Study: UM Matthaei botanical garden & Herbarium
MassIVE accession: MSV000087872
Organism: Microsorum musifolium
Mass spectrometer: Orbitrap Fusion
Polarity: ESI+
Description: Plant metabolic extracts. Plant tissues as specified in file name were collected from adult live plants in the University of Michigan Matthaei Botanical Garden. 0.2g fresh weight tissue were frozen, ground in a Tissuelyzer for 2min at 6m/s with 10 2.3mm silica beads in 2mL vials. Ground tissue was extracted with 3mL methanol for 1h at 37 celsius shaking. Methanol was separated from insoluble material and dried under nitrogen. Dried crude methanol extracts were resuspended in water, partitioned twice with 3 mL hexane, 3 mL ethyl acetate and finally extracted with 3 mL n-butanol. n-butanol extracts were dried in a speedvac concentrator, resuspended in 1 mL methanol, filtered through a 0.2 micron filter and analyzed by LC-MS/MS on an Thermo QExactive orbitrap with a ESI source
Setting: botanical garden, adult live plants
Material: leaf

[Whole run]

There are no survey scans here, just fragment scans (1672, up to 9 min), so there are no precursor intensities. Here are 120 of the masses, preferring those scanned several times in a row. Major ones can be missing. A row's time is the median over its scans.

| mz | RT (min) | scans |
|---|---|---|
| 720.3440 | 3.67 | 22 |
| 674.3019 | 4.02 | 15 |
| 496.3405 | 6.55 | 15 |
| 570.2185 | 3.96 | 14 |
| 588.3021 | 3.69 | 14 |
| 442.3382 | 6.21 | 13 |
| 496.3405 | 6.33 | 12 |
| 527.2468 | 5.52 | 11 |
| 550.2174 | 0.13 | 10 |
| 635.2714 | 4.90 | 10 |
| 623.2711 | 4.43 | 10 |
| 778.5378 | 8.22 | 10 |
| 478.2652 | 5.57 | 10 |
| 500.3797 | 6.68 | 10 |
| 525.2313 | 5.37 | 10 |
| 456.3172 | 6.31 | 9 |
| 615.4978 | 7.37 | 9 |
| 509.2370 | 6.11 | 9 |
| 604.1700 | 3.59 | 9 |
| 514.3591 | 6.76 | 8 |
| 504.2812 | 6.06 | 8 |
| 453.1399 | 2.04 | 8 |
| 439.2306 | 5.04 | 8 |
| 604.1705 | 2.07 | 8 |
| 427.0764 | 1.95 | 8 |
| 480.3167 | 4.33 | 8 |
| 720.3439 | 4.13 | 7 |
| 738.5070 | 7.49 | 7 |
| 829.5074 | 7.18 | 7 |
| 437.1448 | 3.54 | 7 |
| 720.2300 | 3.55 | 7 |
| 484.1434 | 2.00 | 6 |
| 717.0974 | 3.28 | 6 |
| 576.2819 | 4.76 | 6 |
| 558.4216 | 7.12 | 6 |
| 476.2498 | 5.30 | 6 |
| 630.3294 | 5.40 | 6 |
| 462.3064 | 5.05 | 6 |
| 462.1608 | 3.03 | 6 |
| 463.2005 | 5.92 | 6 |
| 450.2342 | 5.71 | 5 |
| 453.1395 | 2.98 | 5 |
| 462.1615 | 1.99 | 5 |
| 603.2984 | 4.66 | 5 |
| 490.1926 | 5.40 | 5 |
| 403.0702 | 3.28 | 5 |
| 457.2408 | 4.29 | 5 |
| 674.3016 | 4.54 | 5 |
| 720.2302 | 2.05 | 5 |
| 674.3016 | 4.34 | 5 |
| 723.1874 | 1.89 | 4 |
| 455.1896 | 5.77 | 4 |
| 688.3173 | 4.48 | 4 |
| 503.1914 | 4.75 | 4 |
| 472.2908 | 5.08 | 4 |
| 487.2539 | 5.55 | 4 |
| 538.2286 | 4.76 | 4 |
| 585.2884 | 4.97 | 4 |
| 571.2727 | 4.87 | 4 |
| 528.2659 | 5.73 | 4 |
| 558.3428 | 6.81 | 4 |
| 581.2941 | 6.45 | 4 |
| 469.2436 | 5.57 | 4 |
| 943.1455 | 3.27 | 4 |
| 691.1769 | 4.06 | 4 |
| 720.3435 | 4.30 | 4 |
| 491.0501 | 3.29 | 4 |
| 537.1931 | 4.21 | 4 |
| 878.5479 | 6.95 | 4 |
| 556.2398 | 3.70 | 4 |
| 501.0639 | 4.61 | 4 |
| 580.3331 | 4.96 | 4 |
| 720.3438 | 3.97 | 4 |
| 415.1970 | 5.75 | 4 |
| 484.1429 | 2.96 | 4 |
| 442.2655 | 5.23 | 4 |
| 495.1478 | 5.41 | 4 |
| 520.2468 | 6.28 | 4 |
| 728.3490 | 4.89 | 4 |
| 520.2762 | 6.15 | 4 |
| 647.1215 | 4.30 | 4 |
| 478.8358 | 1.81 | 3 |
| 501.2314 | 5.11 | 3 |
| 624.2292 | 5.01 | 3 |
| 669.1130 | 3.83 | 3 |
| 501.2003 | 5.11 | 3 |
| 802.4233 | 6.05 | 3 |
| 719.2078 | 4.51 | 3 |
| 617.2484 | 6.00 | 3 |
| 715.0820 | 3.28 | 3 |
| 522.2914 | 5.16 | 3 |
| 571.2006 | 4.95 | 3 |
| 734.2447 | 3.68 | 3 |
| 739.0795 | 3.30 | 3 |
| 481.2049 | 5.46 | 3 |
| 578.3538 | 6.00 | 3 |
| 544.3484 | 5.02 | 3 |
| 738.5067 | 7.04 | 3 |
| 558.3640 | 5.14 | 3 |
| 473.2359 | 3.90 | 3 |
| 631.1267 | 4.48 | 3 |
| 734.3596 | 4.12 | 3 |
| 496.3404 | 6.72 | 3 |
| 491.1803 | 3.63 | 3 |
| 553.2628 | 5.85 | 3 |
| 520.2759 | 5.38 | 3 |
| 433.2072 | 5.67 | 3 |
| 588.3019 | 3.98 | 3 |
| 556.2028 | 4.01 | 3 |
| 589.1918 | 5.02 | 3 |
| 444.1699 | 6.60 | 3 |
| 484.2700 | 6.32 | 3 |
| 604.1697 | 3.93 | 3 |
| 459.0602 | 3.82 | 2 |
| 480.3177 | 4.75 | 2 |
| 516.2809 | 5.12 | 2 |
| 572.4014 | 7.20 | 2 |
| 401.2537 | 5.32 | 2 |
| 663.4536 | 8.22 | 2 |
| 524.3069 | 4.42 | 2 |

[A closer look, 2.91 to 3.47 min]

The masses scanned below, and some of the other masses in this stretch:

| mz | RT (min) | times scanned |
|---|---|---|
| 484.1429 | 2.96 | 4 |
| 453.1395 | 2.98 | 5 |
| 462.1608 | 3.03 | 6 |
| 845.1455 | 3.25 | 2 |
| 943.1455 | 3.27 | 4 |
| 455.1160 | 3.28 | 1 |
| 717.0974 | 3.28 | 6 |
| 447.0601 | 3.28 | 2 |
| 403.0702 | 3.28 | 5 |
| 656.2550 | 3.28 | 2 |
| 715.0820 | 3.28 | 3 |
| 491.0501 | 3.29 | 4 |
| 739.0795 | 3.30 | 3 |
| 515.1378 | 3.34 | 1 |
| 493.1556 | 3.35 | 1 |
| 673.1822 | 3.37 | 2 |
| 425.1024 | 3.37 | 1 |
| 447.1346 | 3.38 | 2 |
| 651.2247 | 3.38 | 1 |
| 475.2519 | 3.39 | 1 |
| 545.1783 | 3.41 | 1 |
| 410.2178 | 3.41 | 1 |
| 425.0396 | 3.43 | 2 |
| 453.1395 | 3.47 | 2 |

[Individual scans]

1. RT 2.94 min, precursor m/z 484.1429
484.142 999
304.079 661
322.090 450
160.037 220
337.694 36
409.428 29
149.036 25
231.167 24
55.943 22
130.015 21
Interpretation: Ion C19H27NNaO12+, likely [M+Na]+ of C19H27NO12; structure open. Confidence 0.98. Likely class: Benzene and substituted derivatives.
Ranked candidates for C19H27NO12 [M+Na]+:
- Nc1ccc(C(=O)OCC2(OC3OC(CO)C(O)C(O)C3O)OC(CO)C(O)C2O)cc1, p=0.10
- Nc1ccc(C(=O)OCC2OC(OC3(CO)OC(CO)C(O)C3O)C(O)C(O)C2O)cc1, p=0.08
- none of these, p=0.82
Fragment ions:
- 160.037 C7H7NNaO2+
- 304.079 C13H15NNaO6+
- 322.090 C13H17NNaO7+
- 484.142 C19H27NNaO12+ precursor

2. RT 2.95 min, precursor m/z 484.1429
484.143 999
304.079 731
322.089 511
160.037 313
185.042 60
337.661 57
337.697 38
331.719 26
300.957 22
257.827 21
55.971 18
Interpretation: Ion C19H27NNaO12+, likely [M+Na]+ of C19H27NO12; structure open. Confidence 0.98. Likely class: Benzene and substituted derivatives.
Ranked candidates for C19H27NO12 [M+Na]+:
- Nc1ccc(C(=O)OCC2(OC3OC(CO)C(O)C(O)C3O)OC(CO)C(O)C2O)cc1, p=0.10
- Nc1ccc(C(=O)OCC2OC(OC3(CO)OC(CO)C(O)C3O)C(O)C(O)C2O)cc1, p=0.08
- none of these, p=0.82
Fragment ions:
- 160.037 C7H7NNaO2+
- 185.042 C6H10NaO5+
- 304.079 C13H15NNaO6+
- 322.089 C13H17NNaO7+
- 484.143 C19H27NNaO12+ precursor

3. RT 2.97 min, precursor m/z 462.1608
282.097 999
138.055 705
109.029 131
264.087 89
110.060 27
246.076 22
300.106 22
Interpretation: Appears at about the same time as scan 1, and the two masses fit one molecule, C19H27NO12, as [M+Na]+ there and [M+H]+ here. That would make the ion C19H28NO12+.
Fragment ions:
- 109.029 C6H5O2+
- 138.055 C7H8NO2+
- 264.087 C13H14NO5+
- 282.097 C13H16NO6+

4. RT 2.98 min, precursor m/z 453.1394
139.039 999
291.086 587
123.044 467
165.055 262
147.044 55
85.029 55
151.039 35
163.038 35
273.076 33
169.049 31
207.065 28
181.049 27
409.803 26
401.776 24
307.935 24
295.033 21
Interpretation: Tentatively Catechin 7-O-glucopyranoside, OCC1OC(Oc2cc(O)c3c(c2)OC(c2ccc(O)c(O)c2)C(O)C3)C(O)C(O)C1O or a related isomer (C21H24O11, [M+H]+). Confidence 0.53. Likely class: Flavonoids.
Ranked candidates for C21H24O11 [M+H]+:
- Catechin 7-O-glucopyranoside, OCC1OC(Oc2cc(O)c3c(c2)OC(c2ccc(O)c(O)c2)C(O)C3)C(O)C(O)C1O, p=0.41
- Catechin-5-O-glucoside, OCC1OC(Oc2cc(O)cc3c2CC(O)C(c2ccc(O)c(O)c2)O3)C(O)C(O)C1O, p=0.17
- Catechin 4'-O-glucopyranoside, OCC1OC(Oc2ccc(C3Oc4cc(O)cc(O)c4CC3O)cc2O)C(O)C(O)C1O, p=0.07
- Catechin 3'-glucoside, OCC1OC(Oc2cc(C3Oc4cc(O)cc(O)c4CC3O)ccc2O)C(O)C(O)C1O, p=0.05
- none of these, p=0.30
Fragment ions:
- 85.029 C4H5O2+
- 123.044 C7H7O2+
- 139.039 C7H7O3+
- 147.044 C9H7O2+
- 165.055 C9H9O3+
- 291.086 C15H15O6+

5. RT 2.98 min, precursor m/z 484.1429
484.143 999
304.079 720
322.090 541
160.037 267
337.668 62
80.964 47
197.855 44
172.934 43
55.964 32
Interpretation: Ion C19H27NNaO12+, likely [M+Na]+ of C19H27NO12; structure open. Confidence 0.97. Likely class: Benzene and substituted derivatives.
Ranked candidates for C19H27NO12 [M+Na]+:
- Nc1ccc(C(=O)OCC2(OC3OC(CO)C(O)C(O)C3O)OC(CO)C(O)C2O)cc1, p=0.10
- Nc1ccc(C(=O)OCC2OC(OC3(CO)OC(CO)C(O)C3O)C(O)C(O)C2O)cc1, p=0.08
- none of these, p=0.82
Fragment ions:
- 160.037 C7H7NNaO2+
- 304.079 C13H15NNaO6+
- 322.090 C13H17NNaO7+
- 484.143 C19H27NNaO12+ precursor

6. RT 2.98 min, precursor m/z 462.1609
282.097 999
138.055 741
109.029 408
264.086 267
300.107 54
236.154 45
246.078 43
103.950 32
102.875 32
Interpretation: Elutes with scan 1, and the two masses fit one molecule, C19H27NO12, as [M+Na]+ there and [M+H]+ here. So this ion is probably C19H28NO12+.
Fragment ions:
- 109.029 C6H5O2+
- 138.055 C7H8NO2+
- 264.086 C13H14NO5+
- 282.097 C13H16NO6+
- 300.107 C13H18NO7+

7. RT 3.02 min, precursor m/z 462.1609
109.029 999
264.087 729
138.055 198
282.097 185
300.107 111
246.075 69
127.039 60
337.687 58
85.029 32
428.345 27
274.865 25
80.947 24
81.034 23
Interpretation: Comes out with scan 1, and together they fit one molecule, C19H27NO12, as [M+Na]+ there and [M+H]+ here. That would make the ion C19H28NO12+.
Fragment ions:
- 109.029 C6H5O2+
- 127.039 C6H7O3+
- 138.055 C7H8NO2+
- 246.075 C13H12NO4+
- 264.087 C13H14NO5+
- 282.097 C13H16NO6+
- 300.107 C13H18NO7+

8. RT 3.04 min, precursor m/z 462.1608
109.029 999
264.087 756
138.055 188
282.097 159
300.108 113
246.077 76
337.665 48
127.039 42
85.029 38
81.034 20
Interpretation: Appears at about the same time as scan 1, and the two masses fit one molecule, C19H27NO12, as [M+Na]+ there and [M+H]+ here. The ion is then C19H28NO12+.
Fragment ions:
- 109.029 C6H5O2+
- 127.039 C6H7O3+
- 138.055 C7H8NO2+
- 246.077 C13H12NO4+
- 264.087 C13H14NO5+
- 282.097 C13H16NO6+
- 300.108 C13H18NO7+

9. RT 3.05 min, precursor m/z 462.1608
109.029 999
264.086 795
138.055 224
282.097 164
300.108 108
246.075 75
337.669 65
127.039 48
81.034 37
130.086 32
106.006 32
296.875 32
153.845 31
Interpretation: Comes out with scan 1, and together they fit one molecule, C19H27NO12, as [M+Na]+ there and [M+H]+ here. That would make the ion C19H28NO12+.
Fragment ions:
- 109.029 C6H5O2+
- 127.039 C6H7O3+
- 138.055 C7H8NO2+
- 246.075 C13H12NO4+
- 264.086 C13H14NO5+
- 282.097 C13H16NO6+
- 300.108 C13H18NO7+

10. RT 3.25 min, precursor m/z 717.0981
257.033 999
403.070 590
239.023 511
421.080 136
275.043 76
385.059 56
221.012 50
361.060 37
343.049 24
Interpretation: Formula candidates: C18H30N4O24P+ 0.21.

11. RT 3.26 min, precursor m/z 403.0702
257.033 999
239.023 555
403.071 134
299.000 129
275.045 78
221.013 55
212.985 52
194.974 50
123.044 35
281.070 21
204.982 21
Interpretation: Formula candidates: C17H15N4O6S+ 0.09.

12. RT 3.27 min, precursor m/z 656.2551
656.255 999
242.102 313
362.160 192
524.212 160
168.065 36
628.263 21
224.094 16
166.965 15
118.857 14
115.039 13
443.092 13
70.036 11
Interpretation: Formula candidates: C30H42NO15+ 0.82. If C30H42NO15+: fragment formulas: 628.263 C29H42NO14+, 524.212 C25H34NO11+, 362.160 C19H24NO6+, 242.102 C11H16NO5+, 168.065 C8H10NO3+, 115.039 C5H7O3+. Precursor loses C5H8O4 to 524.212.

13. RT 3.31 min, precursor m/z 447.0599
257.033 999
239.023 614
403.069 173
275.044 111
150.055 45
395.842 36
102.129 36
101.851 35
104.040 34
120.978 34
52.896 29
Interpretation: Formula candidates: C21H20ClN2O3S2+ 0.23. Precursor loses CO2 to 403.069.

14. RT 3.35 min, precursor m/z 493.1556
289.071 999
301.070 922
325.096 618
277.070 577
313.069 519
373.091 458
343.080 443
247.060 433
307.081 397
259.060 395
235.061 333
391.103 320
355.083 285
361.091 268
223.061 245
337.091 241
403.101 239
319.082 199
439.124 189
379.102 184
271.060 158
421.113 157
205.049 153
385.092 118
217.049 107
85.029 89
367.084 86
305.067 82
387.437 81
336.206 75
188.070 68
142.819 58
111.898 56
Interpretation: Ion C20H29O14+, likely [M+H]+ of C20H28O14; structure open.

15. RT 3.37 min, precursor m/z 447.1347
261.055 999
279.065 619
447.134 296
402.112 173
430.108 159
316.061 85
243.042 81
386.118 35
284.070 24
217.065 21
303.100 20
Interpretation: Formula candidates: C28H19N2O4+ 0.72; C20H23N4O6S+ 0.28. If C28H19N2O4+: fragment formulas: 430.108 C28H16NO4+, 402.112 C27H16NO3+, 316.061 C19H10NO4+, 279.065 C17H11O4+, 261.055 C17H9O3+. Precursor loses NH3 to 430.108.

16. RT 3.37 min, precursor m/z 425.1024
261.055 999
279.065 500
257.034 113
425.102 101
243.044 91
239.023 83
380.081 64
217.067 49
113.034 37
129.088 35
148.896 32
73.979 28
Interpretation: Unassigned.

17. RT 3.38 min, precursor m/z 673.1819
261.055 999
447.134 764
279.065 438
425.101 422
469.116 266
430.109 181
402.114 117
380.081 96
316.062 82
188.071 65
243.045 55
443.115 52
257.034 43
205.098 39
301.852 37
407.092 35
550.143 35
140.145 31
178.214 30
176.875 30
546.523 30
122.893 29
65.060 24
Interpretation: Formula candidates: C38H29N2O10+ 0.21.

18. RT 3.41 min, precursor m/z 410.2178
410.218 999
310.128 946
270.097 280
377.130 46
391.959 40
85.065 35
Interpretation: Formula candidates: C21H32NO7+ 0.64. If C21H32NO7+: assigned product ions: 310.128 C15H20NO6+, 270.097 C12H16NO6+.

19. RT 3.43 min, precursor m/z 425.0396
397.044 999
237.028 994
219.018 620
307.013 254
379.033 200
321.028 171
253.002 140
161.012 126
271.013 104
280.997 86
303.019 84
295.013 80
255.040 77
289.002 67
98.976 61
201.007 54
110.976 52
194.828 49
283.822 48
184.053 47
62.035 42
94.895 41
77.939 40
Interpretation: Formula candidates: C15H13N4O9S+ 0.17. Precursor loses CO to 397.044, CH2O2 to 379.033.

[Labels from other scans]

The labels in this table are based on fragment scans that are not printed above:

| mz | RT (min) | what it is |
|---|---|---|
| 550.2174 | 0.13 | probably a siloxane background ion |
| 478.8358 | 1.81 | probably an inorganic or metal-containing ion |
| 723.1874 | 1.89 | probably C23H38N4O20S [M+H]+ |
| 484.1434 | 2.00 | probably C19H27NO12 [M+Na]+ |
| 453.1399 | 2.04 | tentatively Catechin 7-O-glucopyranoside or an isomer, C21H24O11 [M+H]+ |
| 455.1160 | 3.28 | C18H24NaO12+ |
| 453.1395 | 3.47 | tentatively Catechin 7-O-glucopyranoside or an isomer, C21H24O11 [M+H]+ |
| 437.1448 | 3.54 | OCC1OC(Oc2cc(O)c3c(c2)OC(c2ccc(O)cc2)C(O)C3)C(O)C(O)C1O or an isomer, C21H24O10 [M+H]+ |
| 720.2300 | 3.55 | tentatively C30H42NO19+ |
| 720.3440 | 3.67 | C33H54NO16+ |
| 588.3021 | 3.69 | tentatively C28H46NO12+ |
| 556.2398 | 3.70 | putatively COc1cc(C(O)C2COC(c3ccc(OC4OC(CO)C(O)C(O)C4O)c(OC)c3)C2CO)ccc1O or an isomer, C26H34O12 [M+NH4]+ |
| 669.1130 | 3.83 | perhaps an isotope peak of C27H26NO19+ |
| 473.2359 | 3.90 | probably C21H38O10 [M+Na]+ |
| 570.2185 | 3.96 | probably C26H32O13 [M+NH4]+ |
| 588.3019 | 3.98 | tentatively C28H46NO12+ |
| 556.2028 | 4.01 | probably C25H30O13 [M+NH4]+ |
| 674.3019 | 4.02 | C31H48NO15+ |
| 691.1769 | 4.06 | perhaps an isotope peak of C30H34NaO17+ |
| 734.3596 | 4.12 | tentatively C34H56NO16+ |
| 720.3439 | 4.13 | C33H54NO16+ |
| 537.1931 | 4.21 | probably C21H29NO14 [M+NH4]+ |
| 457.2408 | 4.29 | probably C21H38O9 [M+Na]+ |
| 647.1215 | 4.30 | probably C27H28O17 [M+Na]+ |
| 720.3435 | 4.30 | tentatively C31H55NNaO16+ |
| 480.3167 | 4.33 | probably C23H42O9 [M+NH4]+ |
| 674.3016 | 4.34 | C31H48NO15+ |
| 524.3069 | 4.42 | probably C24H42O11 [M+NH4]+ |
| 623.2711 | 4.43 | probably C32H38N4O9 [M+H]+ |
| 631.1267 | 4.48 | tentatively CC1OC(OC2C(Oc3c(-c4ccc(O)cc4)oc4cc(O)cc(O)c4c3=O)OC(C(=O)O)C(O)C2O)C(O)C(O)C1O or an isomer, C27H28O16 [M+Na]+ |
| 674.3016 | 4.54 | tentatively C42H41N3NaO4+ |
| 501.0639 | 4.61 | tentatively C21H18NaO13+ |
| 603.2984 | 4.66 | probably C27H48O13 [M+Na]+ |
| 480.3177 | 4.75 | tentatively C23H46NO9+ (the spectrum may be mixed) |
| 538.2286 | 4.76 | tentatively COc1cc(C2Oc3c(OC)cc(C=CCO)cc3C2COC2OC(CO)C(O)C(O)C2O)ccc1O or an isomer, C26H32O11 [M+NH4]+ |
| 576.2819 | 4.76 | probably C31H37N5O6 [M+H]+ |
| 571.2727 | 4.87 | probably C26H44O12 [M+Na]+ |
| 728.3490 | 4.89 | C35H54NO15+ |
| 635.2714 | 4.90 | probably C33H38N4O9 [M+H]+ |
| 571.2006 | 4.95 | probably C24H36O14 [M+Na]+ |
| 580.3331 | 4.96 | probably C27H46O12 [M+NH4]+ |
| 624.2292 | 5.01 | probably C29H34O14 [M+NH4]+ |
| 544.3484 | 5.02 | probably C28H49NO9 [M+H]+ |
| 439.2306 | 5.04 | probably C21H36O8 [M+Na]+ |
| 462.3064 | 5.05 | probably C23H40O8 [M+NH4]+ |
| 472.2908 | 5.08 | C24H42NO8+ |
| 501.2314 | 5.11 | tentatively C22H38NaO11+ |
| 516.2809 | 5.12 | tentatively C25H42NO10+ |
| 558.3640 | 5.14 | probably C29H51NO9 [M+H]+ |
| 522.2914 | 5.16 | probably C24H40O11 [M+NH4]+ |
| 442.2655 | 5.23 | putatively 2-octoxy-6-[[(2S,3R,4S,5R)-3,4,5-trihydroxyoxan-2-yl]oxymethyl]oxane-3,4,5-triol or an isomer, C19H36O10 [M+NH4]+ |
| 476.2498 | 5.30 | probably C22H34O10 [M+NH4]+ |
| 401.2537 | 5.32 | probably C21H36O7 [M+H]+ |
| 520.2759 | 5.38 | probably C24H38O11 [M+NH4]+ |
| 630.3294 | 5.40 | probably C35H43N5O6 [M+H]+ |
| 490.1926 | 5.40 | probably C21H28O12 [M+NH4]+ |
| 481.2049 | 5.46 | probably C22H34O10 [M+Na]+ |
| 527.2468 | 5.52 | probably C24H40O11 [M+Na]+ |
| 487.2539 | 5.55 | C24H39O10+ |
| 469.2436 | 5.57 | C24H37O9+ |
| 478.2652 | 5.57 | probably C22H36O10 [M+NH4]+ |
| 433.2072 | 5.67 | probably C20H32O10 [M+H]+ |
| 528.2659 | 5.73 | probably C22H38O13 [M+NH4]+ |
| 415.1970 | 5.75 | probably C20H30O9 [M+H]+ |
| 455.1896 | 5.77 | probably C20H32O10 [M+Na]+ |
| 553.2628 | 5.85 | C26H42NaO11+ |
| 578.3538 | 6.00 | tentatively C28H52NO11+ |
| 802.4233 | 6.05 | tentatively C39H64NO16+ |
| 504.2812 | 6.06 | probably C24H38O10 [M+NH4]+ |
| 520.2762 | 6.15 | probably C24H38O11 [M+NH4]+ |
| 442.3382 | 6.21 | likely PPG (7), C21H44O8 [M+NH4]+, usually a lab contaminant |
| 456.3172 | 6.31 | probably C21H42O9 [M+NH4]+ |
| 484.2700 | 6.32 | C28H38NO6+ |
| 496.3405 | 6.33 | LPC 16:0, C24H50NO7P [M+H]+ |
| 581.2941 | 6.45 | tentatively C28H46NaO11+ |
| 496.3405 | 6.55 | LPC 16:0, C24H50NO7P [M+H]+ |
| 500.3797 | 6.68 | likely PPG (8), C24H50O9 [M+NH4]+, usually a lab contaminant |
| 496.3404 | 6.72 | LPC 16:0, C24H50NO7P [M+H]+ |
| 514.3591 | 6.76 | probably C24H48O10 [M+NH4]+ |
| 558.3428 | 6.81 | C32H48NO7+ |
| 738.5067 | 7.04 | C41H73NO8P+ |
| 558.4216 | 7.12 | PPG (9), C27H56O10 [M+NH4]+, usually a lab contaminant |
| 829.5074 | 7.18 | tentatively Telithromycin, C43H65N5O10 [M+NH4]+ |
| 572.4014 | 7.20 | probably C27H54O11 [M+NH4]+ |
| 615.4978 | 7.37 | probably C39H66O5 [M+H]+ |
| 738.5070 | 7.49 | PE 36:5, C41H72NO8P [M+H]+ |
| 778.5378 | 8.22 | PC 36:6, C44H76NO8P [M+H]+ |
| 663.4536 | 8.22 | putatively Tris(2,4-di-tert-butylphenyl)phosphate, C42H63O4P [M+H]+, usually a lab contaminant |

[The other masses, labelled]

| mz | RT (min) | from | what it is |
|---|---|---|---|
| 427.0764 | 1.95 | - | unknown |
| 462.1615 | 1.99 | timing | probably [M+H]+ of the molecule that gives 484.1434 (C19H27NO12) |
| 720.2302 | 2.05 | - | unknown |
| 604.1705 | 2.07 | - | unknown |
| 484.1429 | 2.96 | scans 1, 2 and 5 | probably C19H27NO12 [M+Na]+ |
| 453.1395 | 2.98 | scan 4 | tentatively Catechin 7-O-glucopyranoside or an isomer, C21H24O11 [M+H]+ |
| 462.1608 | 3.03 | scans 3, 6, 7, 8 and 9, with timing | probably [M+H]+ of the molecule that gives 484.1429 (C19H27NO12) |
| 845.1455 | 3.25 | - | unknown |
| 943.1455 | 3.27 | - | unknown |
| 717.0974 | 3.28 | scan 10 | unknown |
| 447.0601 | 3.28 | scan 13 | unknown |
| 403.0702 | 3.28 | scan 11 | unknown |
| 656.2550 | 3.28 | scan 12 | unknown |
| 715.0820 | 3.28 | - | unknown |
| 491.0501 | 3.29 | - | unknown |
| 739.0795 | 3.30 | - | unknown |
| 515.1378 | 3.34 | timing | probably [M+Na]+ of the molecule that gives 493.1556 (C20H28O14) |
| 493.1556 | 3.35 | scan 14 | probably C20H28O14 [M+H]+ |
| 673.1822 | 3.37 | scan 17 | unknown |
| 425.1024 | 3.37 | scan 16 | unknown |
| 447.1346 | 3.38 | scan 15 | unknown |
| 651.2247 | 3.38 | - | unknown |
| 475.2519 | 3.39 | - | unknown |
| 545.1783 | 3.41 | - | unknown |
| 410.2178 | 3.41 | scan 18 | unknown |
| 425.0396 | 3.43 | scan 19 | unknown |
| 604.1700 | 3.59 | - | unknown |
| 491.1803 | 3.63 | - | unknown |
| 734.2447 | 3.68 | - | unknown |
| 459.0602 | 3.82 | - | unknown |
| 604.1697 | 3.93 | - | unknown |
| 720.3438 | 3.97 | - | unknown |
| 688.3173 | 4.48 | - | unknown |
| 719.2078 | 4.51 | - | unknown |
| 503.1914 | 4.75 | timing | probably [M+H-H2O]+ of the molecule that gives 538.2286 (C26H32O11) |
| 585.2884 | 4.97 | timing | probably [M+Na]+ of the molecule that gives 580.3331 (C27H46O12) |
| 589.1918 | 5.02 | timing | probably [M+H-H2O]+ of the molecule that gives 624.2292 (C29H34O14) |
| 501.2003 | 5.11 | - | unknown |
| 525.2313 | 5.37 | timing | probably [M+Na]+ of the molecule that gives 520.2759 (C24H38O11) |
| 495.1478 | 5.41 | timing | probably [M+Na]+ of the molecule that gives 490.1926 (C21H28O12) |
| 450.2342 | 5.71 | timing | probably [M+NH4]+ of the molecule that gives 433.2072 (C20H32O10) |
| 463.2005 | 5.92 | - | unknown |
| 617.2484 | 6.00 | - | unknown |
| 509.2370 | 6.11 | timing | probably [M+Na]+ of the molecule that gives 504.2812 (C24H38O10) |
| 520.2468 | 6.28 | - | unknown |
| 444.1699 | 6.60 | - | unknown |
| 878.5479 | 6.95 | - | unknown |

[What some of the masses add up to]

- At 2.00 min, 2 masses probably come from one molecule, C19H27NO12: 484.1434 [M+Na]+ and 462.1615 [M+H]+.
- At 2.96 min, 2 masses probably come from one molecule, C19H27NO12: 484.1429 [M+Na]+ and 462.1608 [M+H]+.
- At 3.35 min, 2 masses probably come from one molecule, C20H28O14: 493.1556 [M+H]+ and 515.1378 [M+Na]+.
- At 4.76 min, 2 masses probably come from one molecule, tentatively COc1cc(C2Oc3c(OC)cc(C=CCO)cc3C2COC2OC(CO)C(O)C(O)C2O)ccc1O or an isomer (C26H32O11): 538.2286 [M+NH4]+ and 503.1914 [M+H-H2O]+.
- At 4.96 min, 2 masses probably come from one molecule, C27H46O12: 580.3331 [M+NH4]+ and 585.2884 [M+Na]+.
- At 5.01 min, 2 masses probably come from one molecule, C29H34O14: 624.2292 [M+NH4]+ and 589.1918 [M+H-H2O]+.
- At 5.38 min, 2 masses probably come from one molecule, C24H38O11: 520.2759 [M+NH4]+ and 525.2313 [M+Na]+.
- At 5.40 min, 2 masses probably come from one molecule, C21H28O12: 490.1926 [M+NH4]+ and 495.1478 [M+Na]+.
- At 5.67 min, 2 masses probably come from one molecule, C20H32O10: 433.2072 [M+H]+ and 450.2342 [M+NH4]+.
- At 6.06 min, 2 masses probably come from one molecule, C24H38O10: 504.2812 [M+NH4]+ and 509.2370 [M+Na]+.